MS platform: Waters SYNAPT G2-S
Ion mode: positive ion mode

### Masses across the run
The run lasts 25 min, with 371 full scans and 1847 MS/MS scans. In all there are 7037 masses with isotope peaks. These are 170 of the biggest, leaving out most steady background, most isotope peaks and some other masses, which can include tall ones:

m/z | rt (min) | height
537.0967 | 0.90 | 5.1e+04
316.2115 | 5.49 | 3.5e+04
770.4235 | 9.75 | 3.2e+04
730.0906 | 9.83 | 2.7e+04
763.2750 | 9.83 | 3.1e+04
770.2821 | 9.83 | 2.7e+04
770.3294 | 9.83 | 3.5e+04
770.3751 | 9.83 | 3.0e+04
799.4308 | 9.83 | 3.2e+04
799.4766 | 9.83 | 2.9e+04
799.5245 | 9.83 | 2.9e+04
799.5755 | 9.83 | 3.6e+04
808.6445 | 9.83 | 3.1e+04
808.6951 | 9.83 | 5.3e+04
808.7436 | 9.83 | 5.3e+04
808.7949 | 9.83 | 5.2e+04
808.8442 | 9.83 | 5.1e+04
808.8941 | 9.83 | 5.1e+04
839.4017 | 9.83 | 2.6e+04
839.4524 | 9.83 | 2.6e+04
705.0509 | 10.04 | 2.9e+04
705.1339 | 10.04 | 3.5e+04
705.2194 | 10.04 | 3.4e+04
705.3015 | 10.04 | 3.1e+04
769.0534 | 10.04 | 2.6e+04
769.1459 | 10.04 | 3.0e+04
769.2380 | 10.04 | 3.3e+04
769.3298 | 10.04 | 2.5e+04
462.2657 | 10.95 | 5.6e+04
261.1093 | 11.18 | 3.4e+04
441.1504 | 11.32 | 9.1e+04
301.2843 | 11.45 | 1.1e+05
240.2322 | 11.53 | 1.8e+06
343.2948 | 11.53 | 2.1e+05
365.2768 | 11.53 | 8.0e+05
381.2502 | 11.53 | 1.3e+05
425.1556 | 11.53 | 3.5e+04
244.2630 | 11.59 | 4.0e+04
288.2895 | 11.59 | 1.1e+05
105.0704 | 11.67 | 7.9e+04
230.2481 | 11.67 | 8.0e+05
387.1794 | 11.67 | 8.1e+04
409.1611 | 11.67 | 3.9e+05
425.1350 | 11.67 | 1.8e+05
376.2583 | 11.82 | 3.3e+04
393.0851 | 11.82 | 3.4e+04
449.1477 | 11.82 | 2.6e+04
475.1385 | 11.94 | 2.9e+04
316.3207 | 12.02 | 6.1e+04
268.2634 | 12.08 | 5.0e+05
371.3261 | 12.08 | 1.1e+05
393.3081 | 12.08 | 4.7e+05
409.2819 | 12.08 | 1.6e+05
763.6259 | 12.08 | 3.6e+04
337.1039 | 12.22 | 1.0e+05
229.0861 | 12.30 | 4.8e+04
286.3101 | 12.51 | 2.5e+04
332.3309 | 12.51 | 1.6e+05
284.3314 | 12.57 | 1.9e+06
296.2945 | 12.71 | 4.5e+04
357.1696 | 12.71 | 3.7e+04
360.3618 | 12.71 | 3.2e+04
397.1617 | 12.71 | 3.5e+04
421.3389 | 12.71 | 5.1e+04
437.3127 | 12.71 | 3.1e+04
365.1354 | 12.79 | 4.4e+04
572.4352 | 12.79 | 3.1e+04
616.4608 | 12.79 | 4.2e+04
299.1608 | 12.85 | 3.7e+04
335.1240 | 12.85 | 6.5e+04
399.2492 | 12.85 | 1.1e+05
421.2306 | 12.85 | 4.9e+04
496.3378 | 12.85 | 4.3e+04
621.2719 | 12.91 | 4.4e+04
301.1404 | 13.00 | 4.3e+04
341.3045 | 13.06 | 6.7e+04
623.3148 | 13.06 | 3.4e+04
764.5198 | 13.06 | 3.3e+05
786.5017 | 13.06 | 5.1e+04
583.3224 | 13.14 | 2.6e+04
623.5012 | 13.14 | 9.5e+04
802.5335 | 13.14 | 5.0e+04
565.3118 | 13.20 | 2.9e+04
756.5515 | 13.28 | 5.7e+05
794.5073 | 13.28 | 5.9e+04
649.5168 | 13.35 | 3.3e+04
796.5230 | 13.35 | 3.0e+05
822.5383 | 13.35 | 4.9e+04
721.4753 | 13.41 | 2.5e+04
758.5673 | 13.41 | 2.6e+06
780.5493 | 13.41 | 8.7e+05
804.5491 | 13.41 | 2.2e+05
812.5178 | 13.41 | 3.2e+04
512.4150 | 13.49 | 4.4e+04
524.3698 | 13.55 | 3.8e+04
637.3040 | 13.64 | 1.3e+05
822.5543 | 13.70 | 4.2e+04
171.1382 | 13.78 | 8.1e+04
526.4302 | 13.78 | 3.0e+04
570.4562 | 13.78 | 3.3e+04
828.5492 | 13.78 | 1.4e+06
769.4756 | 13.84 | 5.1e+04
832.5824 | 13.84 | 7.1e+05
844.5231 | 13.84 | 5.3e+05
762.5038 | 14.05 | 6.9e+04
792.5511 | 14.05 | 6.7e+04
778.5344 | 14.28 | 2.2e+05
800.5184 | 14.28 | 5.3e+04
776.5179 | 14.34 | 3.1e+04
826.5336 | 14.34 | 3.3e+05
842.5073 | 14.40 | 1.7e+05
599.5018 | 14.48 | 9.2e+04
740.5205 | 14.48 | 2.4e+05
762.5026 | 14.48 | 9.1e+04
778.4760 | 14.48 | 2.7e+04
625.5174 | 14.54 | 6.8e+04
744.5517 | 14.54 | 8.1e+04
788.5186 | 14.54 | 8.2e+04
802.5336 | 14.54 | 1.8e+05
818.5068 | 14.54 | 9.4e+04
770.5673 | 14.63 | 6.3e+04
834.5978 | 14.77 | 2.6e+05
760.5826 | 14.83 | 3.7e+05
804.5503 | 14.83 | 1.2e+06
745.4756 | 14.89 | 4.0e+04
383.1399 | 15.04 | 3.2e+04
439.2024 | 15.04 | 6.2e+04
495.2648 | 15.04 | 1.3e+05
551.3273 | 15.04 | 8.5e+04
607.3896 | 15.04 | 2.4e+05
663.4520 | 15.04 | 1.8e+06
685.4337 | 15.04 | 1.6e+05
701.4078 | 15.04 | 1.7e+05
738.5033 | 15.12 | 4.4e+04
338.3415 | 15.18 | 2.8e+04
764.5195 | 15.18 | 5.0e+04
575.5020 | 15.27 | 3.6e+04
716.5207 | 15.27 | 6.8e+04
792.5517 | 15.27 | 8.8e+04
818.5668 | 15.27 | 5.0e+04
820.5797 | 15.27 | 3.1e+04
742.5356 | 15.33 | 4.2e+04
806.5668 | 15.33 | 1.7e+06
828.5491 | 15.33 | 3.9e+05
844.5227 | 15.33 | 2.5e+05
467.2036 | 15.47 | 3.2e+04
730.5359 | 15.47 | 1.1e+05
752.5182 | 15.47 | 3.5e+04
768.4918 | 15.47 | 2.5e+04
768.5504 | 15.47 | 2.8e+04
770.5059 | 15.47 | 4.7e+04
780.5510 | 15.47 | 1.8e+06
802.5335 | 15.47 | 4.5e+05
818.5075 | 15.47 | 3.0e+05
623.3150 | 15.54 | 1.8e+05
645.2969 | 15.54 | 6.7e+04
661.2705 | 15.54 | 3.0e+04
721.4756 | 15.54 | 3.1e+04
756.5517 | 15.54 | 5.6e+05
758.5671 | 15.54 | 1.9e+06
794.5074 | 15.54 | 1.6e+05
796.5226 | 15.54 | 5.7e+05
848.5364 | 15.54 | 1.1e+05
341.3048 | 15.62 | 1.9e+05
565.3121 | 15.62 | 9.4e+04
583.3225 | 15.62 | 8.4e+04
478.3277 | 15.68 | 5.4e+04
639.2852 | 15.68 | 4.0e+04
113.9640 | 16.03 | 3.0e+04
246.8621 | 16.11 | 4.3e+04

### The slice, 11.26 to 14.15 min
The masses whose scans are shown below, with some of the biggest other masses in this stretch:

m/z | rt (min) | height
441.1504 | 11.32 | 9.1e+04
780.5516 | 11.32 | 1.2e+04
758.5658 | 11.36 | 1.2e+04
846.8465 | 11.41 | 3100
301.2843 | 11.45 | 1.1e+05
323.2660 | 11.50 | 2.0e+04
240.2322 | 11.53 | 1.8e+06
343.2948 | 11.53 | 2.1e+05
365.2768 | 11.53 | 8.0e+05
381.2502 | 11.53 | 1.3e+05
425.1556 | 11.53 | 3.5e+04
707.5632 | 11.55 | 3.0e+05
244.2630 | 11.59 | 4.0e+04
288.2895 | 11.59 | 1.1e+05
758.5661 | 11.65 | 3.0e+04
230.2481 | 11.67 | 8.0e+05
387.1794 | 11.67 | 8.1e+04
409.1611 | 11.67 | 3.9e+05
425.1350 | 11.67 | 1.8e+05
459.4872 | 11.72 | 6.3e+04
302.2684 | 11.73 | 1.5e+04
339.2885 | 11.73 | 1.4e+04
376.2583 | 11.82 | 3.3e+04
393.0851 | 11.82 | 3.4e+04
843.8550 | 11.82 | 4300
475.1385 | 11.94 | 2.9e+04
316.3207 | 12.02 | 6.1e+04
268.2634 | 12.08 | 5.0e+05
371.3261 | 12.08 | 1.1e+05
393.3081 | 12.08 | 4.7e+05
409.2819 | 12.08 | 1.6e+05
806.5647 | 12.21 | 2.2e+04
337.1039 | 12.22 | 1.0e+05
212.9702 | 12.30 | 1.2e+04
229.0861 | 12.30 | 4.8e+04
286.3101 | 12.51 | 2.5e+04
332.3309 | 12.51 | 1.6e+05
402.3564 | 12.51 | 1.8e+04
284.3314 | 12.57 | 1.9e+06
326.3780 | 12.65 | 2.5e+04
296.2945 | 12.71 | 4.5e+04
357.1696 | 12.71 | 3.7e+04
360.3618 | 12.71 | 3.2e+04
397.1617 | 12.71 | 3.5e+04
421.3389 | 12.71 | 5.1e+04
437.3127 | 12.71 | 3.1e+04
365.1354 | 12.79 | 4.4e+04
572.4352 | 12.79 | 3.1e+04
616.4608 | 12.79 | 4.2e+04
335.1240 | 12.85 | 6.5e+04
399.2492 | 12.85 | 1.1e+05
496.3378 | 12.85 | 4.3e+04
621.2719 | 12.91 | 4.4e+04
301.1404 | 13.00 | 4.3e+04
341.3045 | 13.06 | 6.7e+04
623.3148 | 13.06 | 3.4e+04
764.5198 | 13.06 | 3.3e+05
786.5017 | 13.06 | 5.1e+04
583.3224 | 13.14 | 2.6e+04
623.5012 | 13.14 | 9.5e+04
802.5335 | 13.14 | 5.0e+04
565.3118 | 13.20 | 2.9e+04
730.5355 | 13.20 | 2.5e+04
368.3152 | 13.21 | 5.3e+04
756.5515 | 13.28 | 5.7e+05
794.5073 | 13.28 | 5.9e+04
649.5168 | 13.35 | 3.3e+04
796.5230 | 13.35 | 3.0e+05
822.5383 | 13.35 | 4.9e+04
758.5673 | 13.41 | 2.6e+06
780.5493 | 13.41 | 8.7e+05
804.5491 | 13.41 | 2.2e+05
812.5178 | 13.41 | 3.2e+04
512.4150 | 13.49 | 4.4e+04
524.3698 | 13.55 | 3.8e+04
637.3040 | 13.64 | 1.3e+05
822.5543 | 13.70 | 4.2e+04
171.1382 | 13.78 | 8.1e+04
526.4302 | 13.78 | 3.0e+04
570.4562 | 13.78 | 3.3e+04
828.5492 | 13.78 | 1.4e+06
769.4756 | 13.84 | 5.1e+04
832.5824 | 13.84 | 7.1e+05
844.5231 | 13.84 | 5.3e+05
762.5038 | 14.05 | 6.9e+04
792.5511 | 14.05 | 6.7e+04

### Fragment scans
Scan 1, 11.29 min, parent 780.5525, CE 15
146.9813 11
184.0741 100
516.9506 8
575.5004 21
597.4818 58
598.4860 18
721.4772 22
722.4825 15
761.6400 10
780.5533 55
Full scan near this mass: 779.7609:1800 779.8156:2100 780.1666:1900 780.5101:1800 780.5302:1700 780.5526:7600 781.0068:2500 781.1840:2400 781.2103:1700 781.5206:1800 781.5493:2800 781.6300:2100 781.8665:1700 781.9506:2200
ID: Ion formula probably C42H80NNaO8P+. The spectrum may be mixed.
Fragment ions:
- m/z 780.5533 C42H80NNaO8P+ precursor
- m/z 722.4825 C39H72NaO8P+•
- m/z 721.4772 C39H71NaO8P+ (loss of C3H9N)
- m/z 575.5004 C35H68NaO4+
- m/z 146.9813 C2H5NaO4P+

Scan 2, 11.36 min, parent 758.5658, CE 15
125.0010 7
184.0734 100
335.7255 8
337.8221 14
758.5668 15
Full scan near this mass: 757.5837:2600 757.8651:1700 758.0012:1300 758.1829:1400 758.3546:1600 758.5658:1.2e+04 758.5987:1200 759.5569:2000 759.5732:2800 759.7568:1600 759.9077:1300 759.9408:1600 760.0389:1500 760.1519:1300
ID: A weak lead: PC 34:2, C42H80NO8P, [M+H]+. This ion alone may not settle the call. The spectrum may be mixed.
Fragment ions:
- m/z 758.5668 C42H81NO8P+ precursor
- m/z 184.0734 C5H15NO4P+

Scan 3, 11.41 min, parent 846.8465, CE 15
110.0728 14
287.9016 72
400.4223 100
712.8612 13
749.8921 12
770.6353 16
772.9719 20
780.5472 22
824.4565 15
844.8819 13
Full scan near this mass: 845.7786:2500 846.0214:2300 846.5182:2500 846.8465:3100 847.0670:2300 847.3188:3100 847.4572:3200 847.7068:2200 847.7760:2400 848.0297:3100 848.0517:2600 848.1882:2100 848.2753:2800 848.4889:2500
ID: No annotation. The spectrum may be mixed.

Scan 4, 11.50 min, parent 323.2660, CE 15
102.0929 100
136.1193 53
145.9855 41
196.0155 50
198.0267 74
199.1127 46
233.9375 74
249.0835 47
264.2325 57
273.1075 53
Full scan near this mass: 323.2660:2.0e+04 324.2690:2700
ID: Ion formula probably C17H36N2NaO2+. This ion alone may not settle the call. Much of the strong signal is not assigned to this ion.

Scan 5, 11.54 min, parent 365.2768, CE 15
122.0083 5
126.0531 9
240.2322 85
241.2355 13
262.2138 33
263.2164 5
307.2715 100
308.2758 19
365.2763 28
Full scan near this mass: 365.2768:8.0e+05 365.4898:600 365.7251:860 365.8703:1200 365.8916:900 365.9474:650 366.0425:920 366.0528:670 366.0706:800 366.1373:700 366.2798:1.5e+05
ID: Lauramidopropyl betaine, CCCCCCCCCCCC(=O)NCCC[N+](C)(C)CC(=O)[O-] or a close isomer (C19H38N2O3, [M+Na]+). Likely class: Carboxylic acids and derivatives.
Fragment ions:
- m/z 365.2763 C19H38N2NaO3+ precursor
- m/z 307.2715 C17H36N2NaO+ (loss of C2H2O2)
- m/z 262.2138 C15H29NNaO+
- m/z 240.2322 C15H30NO+
- m/z 126.0531 C4H9NNaO2+

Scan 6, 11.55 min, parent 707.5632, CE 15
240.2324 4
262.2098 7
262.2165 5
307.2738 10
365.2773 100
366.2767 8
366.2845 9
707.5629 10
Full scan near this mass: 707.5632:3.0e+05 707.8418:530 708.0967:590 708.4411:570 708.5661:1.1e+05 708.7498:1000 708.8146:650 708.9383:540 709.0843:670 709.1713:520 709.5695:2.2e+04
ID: The ion is C38H76N4NaO6+. Likely class: Carboxylic acids and derivatives.
Fragment ions:
- m/z 707.5629 C38H76N4NaO6+ precursor
- m/z 366.2845 C18H40NO6+
- m/z 262.2165 C17H28NO+
- m/z 240.2324 C15H30NO+

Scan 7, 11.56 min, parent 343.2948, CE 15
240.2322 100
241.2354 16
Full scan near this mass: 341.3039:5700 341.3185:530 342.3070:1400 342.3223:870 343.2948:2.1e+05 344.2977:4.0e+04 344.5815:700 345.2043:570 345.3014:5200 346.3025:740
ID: Appears at about the same time as scan 5, and together they fit one molecule, C19H38N2O3, as [M+Na]+ there and [M+H]+ here. So this ion is probably C19H39N2O3+.
Fragment ions:
- m/z 240.2322 C15H30NO+

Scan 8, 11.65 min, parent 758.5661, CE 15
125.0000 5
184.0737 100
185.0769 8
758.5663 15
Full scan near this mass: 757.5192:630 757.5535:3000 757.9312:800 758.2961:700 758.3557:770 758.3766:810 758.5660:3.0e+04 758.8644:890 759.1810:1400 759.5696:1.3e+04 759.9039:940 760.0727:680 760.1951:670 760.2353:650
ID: Lipid PC 34:2 (C42H80NO8P, [M+H]+); chains and positions are not fixed.
Fragment ions:
- m/z 758.5663 C42H81NO8P+ precursor
- m/z 184.0737 C5H15NO4P+
- m/z 125.0000 C2H6O4P+

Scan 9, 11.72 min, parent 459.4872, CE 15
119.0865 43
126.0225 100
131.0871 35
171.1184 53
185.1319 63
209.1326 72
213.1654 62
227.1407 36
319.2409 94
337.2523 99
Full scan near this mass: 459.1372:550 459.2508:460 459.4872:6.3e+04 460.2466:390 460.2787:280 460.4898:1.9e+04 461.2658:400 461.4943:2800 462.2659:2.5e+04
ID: Unassigned.

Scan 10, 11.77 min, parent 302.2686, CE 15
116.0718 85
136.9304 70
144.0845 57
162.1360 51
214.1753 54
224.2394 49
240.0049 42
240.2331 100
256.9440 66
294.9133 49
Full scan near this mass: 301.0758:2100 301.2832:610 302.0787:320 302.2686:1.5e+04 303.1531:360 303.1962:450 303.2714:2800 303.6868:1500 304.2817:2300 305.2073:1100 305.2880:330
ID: Ion formula probably C17H36NO3+. Much of the strong signal is not assigned to this ion.

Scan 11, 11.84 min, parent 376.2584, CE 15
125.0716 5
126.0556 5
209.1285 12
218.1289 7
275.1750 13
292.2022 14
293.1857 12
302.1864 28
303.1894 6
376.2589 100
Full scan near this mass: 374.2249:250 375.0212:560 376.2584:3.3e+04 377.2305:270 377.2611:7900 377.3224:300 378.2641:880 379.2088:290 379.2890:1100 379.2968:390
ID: The ion is C21H34N3O3+. Likely class: Benzene and substituted derivatives.
Fragment ions:
- m/z 376.2589 C21H34N3O3+ precursor
- m/z 302.1864 C17H24N3O2+ (loss of C4H10O)
- m/z 293.1857 C16H25N2O3+ (loss of C5H9N)
- m/z 292.2022 C16H26N3O2+ (loss of C5H8O)
- m/z 275.1750 C16H23N2O2+
- m/z 218.1289 C12H16N3O+
- m/z 209.1285 C11H17N2O2+
- m/z 126.0556 C6H8NO2+
- m/z 125.0716 C6H9N2O+

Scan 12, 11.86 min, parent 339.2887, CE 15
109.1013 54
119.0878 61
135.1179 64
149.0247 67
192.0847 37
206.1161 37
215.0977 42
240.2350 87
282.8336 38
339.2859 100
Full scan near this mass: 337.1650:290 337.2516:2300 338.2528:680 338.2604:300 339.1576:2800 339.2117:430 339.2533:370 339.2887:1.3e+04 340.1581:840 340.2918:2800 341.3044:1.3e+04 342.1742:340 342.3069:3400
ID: No annotation.

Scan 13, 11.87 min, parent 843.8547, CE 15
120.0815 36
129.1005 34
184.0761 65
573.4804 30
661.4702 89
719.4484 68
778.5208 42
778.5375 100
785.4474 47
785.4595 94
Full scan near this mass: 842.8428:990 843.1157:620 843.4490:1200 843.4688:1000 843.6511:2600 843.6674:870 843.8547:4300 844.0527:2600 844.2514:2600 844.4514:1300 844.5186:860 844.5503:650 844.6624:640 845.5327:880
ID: No confident match or formula. The spectrum may be mixed.

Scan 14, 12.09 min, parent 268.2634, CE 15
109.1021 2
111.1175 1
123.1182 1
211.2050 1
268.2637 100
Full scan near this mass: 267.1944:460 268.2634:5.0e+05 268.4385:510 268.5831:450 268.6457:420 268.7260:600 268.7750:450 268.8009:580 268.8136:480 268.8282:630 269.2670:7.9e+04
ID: The ion is C17H34NO+.
Fragment ions:
- m/z 268.2637 C17H34NO+ precursor
- m/z 211.2050 C14H27O+ (loss of C3H7N)
- m/z 111.1175 C8H15+
- m/z 109.1021 C8H13+

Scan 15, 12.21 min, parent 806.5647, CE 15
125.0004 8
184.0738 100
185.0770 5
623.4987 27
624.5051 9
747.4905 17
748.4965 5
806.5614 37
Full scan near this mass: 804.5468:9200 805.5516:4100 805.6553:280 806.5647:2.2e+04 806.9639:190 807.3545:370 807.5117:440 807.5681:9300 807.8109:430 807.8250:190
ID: C46H81NO8P+; most likely C46H80NO8P as [M+H]+. No structure assigned. Likely class: Glycerophospholipids.
Fragment ions:
- m/z 806.5614 C46H81NO8P+ precursor
- m/z 184.0738 C5H15NO4P+
- m/z 125.0004 C2H6O4P+

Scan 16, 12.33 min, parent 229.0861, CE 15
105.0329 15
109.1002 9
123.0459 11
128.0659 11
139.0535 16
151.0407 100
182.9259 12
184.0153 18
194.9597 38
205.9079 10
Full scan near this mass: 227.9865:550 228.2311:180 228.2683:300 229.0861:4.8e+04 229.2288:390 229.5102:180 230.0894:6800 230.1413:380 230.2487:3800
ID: Ion formula probably C14H13O3+. Much of the strong signal is not assigned to this ion.

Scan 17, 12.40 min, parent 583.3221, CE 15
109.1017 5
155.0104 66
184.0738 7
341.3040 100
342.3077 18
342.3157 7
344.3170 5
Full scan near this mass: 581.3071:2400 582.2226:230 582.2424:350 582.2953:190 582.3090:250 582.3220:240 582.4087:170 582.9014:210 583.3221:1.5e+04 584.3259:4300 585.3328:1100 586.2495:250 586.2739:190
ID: Probably LPI 18:0, C27H53O12P, as [M+H-H2O]+.
Fragment ions:
- m/z 341.3040 C21H41O3+
- m/z 155.0104 C3H8O5P+
- m/z 109.1017 C8H13+

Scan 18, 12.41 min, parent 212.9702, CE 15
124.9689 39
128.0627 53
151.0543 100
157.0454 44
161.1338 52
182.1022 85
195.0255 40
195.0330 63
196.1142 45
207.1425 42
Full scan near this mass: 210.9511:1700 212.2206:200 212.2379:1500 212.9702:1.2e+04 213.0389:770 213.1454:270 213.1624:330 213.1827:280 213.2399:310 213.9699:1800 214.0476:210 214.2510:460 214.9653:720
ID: No annotation.

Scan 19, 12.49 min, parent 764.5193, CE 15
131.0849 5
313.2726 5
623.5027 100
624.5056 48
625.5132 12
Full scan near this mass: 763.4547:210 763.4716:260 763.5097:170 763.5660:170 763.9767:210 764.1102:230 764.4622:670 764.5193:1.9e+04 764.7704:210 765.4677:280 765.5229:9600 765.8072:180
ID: [M+H]+ of PE 38:6, C43H74NO8P (rule-based lipid annotation). Only the total of carbons and double bonds is known.
Fragment ions:
- m/z 313.2726 C19H37O3+
- m/z 131.0849 C10H11+

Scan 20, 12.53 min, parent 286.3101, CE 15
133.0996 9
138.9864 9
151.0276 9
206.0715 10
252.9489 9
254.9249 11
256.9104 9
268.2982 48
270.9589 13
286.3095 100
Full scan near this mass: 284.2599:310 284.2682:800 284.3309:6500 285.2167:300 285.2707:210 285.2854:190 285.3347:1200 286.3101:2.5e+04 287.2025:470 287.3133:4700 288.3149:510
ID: Ion formula probably C18H40NO+.

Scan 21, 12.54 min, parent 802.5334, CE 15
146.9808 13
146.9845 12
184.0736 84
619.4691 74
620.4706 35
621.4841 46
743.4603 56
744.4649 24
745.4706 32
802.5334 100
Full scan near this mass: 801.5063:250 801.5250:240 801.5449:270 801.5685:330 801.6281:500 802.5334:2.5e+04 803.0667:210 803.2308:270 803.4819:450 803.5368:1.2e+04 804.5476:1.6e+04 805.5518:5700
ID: The ion is C44H78NNaO8P+. Likely class: Glycerophospholipids.
Fragment ions:
- m/z 802.5334 C44H78NNaO8P+ precursor
- m/z 745.4706 C40H69NNaO8P+•
- m/z 743.4603 C41H69NaO8P+ (loss of C3H9N)
- m/z 146.9845 C4H4O4P+

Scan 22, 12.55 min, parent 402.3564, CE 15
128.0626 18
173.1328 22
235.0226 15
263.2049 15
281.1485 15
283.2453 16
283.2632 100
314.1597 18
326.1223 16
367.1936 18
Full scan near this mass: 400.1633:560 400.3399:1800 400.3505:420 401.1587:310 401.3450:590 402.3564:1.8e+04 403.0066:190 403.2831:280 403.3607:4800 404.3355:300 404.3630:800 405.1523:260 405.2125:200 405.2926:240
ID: The ion is C23H48NO4+. This scan alone may not settle the call.

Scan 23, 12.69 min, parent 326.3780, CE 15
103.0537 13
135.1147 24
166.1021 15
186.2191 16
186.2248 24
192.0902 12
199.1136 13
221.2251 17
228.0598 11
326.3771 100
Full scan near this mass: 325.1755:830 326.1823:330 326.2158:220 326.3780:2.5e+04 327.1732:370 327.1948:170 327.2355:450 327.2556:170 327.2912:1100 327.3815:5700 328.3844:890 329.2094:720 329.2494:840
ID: Unknown.

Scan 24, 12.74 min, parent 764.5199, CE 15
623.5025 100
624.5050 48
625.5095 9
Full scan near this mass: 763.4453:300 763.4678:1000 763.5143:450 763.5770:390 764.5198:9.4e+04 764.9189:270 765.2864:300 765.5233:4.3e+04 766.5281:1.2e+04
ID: Level 3: PE 38:6 | C43H74NO8P | [M+H]+.

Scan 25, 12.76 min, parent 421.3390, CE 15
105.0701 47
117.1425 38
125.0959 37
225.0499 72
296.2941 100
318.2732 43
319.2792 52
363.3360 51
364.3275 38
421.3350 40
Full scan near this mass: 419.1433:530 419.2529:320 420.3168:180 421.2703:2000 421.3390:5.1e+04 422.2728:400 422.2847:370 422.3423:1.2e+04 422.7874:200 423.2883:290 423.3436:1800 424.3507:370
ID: Ion formula probably C23H46N2NaO3+.

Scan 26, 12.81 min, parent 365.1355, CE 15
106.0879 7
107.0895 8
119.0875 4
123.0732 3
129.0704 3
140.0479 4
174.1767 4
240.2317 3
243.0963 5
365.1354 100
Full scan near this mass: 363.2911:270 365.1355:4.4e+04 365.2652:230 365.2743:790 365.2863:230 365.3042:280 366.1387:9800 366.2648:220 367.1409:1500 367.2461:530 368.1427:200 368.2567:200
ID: No annotation.

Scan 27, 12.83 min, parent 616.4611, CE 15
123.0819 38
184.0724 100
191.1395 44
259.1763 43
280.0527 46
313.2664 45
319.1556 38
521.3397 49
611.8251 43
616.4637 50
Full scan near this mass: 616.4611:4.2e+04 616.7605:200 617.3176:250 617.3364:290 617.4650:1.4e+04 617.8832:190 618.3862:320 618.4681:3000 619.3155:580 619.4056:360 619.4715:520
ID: Unassigned.

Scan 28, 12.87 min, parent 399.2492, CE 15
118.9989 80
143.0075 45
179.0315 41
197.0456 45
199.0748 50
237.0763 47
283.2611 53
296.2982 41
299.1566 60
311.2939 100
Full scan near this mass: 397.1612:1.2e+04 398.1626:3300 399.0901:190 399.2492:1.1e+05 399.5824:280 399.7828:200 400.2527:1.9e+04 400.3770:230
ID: Ion formula probably C18H40O7P+. Much of the strong signal is not assigned to this ion.

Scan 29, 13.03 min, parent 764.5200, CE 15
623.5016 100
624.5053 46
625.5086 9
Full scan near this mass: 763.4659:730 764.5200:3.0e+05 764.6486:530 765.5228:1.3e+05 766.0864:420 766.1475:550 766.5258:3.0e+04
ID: Level 3: PE 38:6 | C43H74NO8P | [M+H]+.

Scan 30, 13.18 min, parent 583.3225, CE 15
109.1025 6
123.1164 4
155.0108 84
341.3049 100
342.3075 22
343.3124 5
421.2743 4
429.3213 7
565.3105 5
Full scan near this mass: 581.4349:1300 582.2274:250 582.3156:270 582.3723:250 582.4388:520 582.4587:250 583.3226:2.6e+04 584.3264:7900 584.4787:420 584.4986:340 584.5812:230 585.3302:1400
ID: Lipid LPI 18:0 (C27H53O12P, [M+H-H2O]+); chains and positions are not fixed.
Fragment ions:
- m/z 429.3213 C24H45O6+
- m/z 421.2743 C21H42O6P+
- m/z 341.3049 C21H41O3+
- m/z 155.0108 C3H8O5P+
- m/z 123.1164 C9H15+

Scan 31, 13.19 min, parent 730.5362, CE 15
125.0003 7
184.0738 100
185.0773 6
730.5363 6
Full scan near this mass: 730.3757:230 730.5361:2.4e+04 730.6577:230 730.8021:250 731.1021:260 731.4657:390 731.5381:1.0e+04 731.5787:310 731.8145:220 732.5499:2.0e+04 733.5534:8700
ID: The ion is C40H77NO8P+. Likely class: Glycerophospholipids.
Fragment ions:
- m/z 730.5363 C40H77NO8P+ precursor
- m/z 184.0738 C5H15NO4P+
- m/z 125.0003 C2H6O4P+

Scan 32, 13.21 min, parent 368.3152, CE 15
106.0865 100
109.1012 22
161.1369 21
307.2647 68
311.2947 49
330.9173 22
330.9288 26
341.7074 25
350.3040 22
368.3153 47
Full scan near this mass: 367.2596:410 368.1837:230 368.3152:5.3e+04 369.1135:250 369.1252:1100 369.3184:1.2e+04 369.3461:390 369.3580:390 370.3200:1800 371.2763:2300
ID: A weak lead: FA 18:2 amide of diethanolamine, C22H41NO3, [M+H]+. Much of the strong signal is not assigned to this ion.

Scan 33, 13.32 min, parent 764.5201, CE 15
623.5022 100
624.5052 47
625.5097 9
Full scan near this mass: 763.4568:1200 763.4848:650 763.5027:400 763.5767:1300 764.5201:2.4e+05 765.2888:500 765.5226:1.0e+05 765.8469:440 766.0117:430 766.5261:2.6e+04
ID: [M+H]+ of PE 38:6, C43H74NO8P (rule-based lipid annotation).

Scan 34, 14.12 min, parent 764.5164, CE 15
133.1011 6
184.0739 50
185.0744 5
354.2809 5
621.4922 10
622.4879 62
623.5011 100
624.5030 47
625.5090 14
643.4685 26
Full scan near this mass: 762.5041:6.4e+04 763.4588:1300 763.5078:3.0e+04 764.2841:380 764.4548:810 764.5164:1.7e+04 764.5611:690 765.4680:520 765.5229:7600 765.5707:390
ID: Ion formula probably C41H76NNaO8P+.
Fragment ions:
- m/z 623.5011 C39H68NaO4+
- m/z 354.2809 C24H36NO+
- m/z 133.1011 C10H13+

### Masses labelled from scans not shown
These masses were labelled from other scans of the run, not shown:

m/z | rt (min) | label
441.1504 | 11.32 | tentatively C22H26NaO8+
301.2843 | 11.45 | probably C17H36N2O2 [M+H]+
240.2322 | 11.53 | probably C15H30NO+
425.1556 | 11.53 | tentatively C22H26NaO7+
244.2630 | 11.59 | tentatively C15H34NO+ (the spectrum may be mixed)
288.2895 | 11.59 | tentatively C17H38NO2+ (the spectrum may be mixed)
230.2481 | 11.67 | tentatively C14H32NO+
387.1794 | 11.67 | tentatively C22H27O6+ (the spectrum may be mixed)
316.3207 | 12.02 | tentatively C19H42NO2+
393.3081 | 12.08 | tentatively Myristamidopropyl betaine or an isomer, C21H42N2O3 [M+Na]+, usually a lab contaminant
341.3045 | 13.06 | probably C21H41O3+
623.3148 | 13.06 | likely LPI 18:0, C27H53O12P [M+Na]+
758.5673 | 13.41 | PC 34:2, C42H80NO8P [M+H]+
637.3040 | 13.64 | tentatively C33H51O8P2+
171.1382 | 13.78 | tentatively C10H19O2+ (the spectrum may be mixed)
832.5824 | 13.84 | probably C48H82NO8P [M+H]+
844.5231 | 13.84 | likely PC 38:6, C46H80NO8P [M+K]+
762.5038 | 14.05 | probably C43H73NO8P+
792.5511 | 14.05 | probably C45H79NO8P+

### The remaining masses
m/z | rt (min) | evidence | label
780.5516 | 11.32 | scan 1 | tentatively C42H80NNaO8P+ (the spectrum may be mixed)
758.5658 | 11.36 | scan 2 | tentatively PC 34:2, C42H80NO8P [M+H]+ (the spectrum may be mixed)
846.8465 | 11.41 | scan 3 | not assigned
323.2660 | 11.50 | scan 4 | tentatively C17H36N2NaO2+ (the spectrum may be mixed)
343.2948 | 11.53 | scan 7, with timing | probably [M+H]+ of the molecule that gives 365.2768 (Lauramidopropyl betaine or an isomer), usually a lab contaminant
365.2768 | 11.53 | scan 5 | Lauramidopropyl betaine or an isomer, C19H38N2O3 [M+Na]+, usually a lab contaminant
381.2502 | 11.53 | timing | probably [M+K]+ of the molecule that gives 365.2768 (Lauramidopropyl betaine or an isomer), usually a lab contaminant
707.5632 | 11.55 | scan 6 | C38H76N4NaO6+
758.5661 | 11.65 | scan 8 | PC 34:2, C42H80NO8P [M+H]+
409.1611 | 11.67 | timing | probably [M+Na]+ of the molecule that gives 387.1794 (tentatively C22H26O6)
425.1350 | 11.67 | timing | probably [M+K]+ of the molecule that gives 387.1794 (tentatively C22H26O6)
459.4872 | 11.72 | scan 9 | not assigned
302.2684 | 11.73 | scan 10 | tentatively C17H36NO3+ (the spectrum may be mixed)
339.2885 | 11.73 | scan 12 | not assigned
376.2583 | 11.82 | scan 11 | C21H34N3O3+
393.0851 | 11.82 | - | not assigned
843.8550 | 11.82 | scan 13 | not assigned
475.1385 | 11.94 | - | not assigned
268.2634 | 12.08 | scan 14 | C17H34NO+
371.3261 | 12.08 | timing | probably [M+H]+ of the molecule that gives 393.3081 (tentatively Myristamidopropyl betaine or an isomer), usually a lab contaminant
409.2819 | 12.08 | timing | probably [M+K]+ of the molecule that gives 393.3081 (tentatively Myristamidopropyl betaine or an isomer), usually a lab contaminant
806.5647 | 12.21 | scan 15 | probably C46H80NO8P [M+H]+
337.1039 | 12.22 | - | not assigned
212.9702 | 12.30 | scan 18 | not assigned
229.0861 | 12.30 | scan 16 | tentatively C14H13O3+ (the spectrum may be mixed)
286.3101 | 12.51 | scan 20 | tentatively C18H40NO+
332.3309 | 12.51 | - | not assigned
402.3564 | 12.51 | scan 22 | probably C23H48NO4+
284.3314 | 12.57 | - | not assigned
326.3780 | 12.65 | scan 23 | not assigned
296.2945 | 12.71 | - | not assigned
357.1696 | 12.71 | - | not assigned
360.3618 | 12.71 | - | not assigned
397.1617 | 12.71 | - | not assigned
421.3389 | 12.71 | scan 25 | tentatively C23H46N2NaO3+
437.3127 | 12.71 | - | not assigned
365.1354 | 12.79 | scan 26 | not assigned
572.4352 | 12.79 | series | probably an ethoxylated polymer, in a series 44.026 Da apart in neutral mass
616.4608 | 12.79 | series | probably an ethoxylated polymer, in a series 44.026 Da apart in neutral mass
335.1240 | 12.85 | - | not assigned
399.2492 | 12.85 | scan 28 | tentatively C18H40O7P+ (the spectrum may be mixed)
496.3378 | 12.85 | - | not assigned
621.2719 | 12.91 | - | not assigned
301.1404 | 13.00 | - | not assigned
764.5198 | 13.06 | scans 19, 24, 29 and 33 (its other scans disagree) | PE 38:6, C43H74NO8P [M+H]+
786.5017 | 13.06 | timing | probably [M+Na]+ of the molecule that gives 764.5198 (PE 38:6)
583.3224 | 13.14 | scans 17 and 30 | likely LPI 18:0, C27H53O12P [M+H-H2O]+
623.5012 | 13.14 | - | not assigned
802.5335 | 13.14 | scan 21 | C44H78NNaO8P+
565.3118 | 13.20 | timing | probably [M+H-2H2O]+ of the molecule that gives 583.3224 (likely LPI 18:0)
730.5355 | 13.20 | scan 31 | C40H77NO8P+
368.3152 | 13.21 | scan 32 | tentatively FA 18:2 amide of diethanolamine, C22H41NO3 [M+H]+ (the spectrum may be mixed), usually a lab contaminant
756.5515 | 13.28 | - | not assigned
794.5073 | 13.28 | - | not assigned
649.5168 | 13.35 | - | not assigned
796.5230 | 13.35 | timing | probably [M+K]+ of the molecule that gives 758.5673 (PC 34:2)
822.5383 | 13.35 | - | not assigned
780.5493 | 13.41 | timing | probably [M+Na]+ of the molecule that gives 758.5673 (PC 34:2)
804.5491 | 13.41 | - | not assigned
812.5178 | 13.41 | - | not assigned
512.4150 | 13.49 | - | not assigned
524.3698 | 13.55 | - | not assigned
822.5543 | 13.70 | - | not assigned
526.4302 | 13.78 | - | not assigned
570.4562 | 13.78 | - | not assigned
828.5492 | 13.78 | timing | probably [M+Na]+ of the molecule that gives 844.5231 (likely PC 38:6)
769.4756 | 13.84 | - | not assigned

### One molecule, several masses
- At 11.53 min, 3 masses probably come from one molecule, Lauramidopropyl betaine or an isomer (C19H38N2O3), usually a lab contaminant: 365.2768 [M+Na]+, 343.2948 [M+H]+ and 381.2502 [M+K]+.
- At 11.67 min, 3 masses probably come from one molecule, C22H26O6: 387.1794 [M+H]+, 409.1611 [M+Na]+ and 425.1350 [M+K]+.
- At 12.08 min, 3 masses probably come from one molecule, tentatively Myristamidopropyl betaine or an isomer (C21H42N2O3), usually a lab contaminant: 393.3081 [M+Na]+, 371.3261 [M+H]+ and 409.2819 [M+K]+.
- At 13.06 min, 2 masses probably come from one molecule, PE 38:6 (C43H74NO8P): 764.5198 [M+H]+ and 786.5017 [M+Na]+.
- At 13.14 min, 2 masses probably come from one molecule, likely LPI 18:0 (C27H53O12P): 583.3224 [M+H-H2O]+ and 565.3118 [M+H-2H2O]+.
- At 13.41 min, 3 masses probably come from one molecule, PC 34:2 (C42H80NO8P): 758.5673 [M+H]+, 780.5493 [M+Na]+ and 796.5230 [M+K]+.
- At 13.84 min, 2 masses probably come from one molecule, likely PC 38:6 (C46H80NO8P): 844.5231 [M+K]+ and 828.5492 [M+Na]+.